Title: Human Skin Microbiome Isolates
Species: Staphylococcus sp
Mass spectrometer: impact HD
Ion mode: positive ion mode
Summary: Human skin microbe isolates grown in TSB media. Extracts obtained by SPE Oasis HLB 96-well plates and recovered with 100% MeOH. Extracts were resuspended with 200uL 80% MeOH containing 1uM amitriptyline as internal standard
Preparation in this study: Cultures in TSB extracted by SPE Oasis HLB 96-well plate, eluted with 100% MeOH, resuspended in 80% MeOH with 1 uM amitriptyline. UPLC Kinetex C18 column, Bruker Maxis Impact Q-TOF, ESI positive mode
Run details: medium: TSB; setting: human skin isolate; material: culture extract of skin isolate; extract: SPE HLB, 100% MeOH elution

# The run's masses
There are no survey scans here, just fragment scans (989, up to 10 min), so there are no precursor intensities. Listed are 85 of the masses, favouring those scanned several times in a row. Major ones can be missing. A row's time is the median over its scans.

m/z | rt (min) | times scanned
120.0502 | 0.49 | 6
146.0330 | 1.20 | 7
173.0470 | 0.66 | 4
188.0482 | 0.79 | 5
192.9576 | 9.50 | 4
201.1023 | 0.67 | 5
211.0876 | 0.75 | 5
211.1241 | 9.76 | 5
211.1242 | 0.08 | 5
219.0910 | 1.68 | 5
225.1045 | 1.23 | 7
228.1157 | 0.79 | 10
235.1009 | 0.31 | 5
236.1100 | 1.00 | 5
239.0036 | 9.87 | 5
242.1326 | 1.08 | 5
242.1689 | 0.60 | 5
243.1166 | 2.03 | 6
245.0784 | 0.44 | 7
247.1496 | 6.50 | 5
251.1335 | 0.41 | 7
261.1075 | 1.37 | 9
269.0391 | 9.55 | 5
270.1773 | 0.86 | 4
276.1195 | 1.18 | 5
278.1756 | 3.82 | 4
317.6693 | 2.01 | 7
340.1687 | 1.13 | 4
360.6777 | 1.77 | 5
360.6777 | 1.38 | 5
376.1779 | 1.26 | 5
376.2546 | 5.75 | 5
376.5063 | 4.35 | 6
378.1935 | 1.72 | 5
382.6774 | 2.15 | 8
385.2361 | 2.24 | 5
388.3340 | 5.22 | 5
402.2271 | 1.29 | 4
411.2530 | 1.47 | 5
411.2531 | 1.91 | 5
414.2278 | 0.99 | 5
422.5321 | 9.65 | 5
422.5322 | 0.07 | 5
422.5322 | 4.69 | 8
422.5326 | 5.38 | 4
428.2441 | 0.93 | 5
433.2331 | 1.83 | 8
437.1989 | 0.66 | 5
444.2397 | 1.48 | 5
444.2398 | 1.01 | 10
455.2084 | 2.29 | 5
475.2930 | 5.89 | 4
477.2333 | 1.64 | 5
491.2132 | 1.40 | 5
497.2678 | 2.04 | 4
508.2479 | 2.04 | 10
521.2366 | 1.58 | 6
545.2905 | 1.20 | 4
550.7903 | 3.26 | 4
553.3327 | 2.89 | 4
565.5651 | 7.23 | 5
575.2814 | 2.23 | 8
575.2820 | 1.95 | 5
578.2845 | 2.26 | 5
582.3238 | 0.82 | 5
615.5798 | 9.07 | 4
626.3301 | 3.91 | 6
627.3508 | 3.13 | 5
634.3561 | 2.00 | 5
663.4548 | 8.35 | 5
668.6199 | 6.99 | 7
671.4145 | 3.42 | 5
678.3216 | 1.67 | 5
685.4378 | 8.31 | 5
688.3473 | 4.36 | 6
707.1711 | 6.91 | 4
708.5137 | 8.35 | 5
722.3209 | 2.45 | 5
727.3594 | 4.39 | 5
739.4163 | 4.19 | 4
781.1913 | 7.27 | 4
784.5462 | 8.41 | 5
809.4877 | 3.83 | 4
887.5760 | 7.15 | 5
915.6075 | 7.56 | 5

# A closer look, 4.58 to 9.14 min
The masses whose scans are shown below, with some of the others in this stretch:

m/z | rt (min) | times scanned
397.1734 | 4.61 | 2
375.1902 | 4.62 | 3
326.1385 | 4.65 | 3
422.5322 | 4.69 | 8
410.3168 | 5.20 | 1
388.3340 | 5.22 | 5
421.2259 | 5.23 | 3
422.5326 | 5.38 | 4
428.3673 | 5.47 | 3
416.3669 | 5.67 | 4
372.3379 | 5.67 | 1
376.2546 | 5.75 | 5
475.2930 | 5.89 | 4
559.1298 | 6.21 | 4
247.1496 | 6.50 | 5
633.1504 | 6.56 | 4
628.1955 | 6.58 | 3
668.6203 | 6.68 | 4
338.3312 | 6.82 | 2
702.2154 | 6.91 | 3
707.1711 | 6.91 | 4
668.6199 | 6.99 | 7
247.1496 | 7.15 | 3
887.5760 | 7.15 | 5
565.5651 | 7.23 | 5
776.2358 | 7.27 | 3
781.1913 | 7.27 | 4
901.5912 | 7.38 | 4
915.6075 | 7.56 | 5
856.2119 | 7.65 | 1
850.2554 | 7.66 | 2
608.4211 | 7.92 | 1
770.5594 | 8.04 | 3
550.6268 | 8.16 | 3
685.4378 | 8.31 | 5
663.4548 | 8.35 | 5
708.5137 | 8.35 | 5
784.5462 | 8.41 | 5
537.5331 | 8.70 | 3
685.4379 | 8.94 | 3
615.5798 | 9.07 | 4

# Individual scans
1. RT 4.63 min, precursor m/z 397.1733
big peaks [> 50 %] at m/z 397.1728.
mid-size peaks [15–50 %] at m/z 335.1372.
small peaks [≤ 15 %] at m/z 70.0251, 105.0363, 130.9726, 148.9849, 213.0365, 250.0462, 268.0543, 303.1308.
Best ion formula, uncertain: C20H26N2NaO5+. A better scan would help confirm this.

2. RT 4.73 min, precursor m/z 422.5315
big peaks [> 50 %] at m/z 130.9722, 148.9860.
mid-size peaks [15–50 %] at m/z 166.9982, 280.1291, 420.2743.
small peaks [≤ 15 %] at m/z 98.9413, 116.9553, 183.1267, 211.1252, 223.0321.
Likely inorganic or metal-containing ion. Confidence 0.80.

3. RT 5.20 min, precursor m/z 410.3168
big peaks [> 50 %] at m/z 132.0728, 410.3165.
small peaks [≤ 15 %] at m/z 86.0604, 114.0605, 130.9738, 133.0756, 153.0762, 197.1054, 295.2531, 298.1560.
Low-mass fragments fit 153.0762 C5H13O5+, 86.0604 C4H8NO+. No formula scored well. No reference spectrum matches.

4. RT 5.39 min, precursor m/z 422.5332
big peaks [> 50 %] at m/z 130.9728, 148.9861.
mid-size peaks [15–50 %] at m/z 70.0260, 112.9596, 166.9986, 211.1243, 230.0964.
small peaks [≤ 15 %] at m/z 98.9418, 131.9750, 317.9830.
Likely inorganic or metal-containing ion. Confidence 0.80.

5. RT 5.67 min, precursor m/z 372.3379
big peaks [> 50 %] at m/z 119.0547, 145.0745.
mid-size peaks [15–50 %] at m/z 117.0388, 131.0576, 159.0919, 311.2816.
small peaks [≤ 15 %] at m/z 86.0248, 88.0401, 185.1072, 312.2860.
Low-mass fragments fit 159.0919 C10H11N2+. No formula scored well. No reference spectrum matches.

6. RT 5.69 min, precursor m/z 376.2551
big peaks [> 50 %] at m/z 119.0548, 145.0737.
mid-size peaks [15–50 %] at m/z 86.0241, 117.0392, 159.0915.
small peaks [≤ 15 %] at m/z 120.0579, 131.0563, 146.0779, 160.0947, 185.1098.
Low-mass fragments fit 159.0915 C10H11N2+, 86.0241 C3H4NO2+. No formula scored well. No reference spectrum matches.

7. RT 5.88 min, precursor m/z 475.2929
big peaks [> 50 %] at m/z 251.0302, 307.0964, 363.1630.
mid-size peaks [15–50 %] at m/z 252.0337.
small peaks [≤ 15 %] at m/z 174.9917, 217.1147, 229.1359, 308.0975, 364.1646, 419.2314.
Best ion formula, uncertain: C26H35N8O+. Another ion of the same compound would help confirm this. Some main peaks are unassigned, so the spectrum may be mixed.

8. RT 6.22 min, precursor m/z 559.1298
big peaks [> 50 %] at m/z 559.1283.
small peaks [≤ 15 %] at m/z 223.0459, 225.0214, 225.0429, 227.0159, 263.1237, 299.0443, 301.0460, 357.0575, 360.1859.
Best ion formula, uncertain: C26H25ClN6NaO3S+. A better scan would help confirm this. Confidence 0.69.
Possible structures for C26H25ClN6O3S [M+Na]+ (probability):
N#CCCN(C1CCCC1)S(=O)(=O)c1ccc(Nc2ncc3c(n2)-c2ccc(Cl)cc2NC(=O)C3)cc1, p=8%
[C-]#[N+]CCN(C1CCCC1)S(=O)(=O)c1ccc(Nc2ncc3c(n2)-c2ccc(Cl)cc2NC(=O)C3)cc1, p=3%
none of these, p=89%

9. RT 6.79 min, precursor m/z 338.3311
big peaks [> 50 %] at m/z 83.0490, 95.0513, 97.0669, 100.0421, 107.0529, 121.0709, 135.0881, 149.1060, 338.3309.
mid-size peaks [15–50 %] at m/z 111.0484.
Low-mass fragments fit 83.0490 C5H7O+. No formula scored well. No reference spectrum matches.

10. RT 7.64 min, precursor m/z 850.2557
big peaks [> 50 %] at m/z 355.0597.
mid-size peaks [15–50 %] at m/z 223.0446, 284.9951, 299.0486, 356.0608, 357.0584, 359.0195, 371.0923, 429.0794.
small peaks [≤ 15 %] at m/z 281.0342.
Best ion formula, uncertain: C42H44NO18+. Another ion of the same compound would help confirm this. Confidence 0.78.
Peaks:
223.0446 C7H11O8+
371.0923 C23H15O5+

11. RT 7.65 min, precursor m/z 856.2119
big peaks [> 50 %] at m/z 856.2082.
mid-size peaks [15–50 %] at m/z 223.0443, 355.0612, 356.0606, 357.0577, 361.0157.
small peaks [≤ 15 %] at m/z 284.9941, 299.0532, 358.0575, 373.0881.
Best ion formula, uncertain: C42H40NaO18+. The selected precursor is its M+1 isotope peak. Confidence 0.78.

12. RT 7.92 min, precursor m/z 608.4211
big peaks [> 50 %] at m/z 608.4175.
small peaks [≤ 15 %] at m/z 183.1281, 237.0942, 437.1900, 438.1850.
Best ion formula, uncertain: C31H64NO6P2+. A better scan would help confirm this.

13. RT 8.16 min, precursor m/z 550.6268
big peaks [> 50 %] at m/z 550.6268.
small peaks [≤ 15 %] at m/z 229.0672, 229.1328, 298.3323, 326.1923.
Likely inorganic or metal-containing ion. A better scan would help confirm this. Confidence 0.78.

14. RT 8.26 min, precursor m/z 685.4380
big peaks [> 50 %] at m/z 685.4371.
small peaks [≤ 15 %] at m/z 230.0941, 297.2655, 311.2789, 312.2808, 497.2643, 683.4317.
The ion is C42H63NaO4P+. Another ion of the same compound would help confirm this.

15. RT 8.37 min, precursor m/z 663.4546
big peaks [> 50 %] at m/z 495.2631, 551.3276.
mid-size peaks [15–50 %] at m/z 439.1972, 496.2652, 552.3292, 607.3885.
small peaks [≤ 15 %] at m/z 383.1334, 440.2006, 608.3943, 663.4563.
C42H63O4P, seen as [M+H]+. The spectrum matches Tris(2,4-di-tert-butylphenyl)phosphate, CC(C)(C)c1ccc(OP(=O)(Oc2ccc(C(C)(C)C)cc2C(C)(C)C)Oc2ccc(C(C)(C)C)cc2C(C)(C)C)c(C(C)(C)C)c1 (MSI level 2). Class: Organic acids and derivatives / Organic phosphoric acids and derivatives.
Peaks:
551.3276 C34H48O4P+
663.4563 precursor

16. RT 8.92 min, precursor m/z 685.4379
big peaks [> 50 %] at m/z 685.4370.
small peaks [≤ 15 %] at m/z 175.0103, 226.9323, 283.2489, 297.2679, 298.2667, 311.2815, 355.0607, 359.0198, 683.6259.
Best ion formula, uncertain: C42H63NaO4P+. Another ion of the same compound would help confirm this.

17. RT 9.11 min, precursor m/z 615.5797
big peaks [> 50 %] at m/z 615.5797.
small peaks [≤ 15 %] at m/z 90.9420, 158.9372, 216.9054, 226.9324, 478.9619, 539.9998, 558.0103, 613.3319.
Likely inorganic or metal-containing ion. Confidence 0.80.

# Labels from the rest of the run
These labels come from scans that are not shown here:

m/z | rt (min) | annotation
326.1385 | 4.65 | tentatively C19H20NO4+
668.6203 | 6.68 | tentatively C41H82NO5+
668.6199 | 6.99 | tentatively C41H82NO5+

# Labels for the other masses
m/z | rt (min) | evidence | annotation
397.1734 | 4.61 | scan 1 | tentatively C20H26N2NaO5+
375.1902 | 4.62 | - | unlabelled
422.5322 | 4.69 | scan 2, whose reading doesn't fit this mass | unlabelled
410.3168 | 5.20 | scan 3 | unlabelled
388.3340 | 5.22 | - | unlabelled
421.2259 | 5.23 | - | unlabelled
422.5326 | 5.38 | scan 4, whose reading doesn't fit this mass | unlabelled
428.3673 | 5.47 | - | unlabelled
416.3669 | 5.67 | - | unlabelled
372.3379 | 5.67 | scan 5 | unlabelled
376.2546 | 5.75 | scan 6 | unlabelled
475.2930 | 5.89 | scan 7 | tentatively C26H35N8O+ (the spectrum may be mixed)
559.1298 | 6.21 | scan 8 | tentatively C26H25ClN6NaO3S+
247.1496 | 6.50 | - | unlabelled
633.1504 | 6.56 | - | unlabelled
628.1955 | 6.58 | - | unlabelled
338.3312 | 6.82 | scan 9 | unlabelled
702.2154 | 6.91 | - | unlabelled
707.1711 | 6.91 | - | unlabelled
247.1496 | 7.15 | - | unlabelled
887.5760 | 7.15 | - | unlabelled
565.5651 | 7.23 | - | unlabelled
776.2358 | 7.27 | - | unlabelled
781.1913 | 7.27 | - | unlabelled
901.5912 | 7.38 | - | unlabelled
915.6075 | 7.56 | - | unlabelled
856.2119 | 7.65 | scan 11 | perhaps an isotope peak of C42H40NaO18+
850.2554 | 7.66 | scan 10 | tentatively C42H44NO18+
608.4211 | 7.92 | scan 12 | tentatively C31H64NO6P2+
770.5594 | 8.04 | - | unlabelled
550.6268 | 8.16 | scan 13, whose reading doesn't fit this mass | unlabelled
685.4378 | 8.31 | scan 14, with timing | probably [M+Na]+ of the molecule that gives 663.4548 (putatively Tris(2,4-di-tert-butylphenyl)phosphate), usually a lab contaminant
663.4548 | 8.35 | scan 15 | putatively Tris(2,4-di-tert-butylphenyl)phosphate, C42H63O4P [M+H]+, usually a lab contaminant
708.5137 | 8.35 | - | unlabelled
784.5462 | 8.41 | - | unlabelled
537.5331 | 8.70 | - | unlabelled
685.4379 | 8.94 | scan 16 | tentatively C42H63NaO4P+
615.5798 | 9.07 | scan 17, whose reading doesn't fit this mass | unlabelled

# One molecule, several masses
- At 8.35 min, 2 masses probably come from one molecule, putatively Tris(2,4-di-tert-butylphenyl)phosphate (C42H63O4P), usually a lab contaminant: 663.4548 [M+H]+ and 685.4378 [M+Na]+.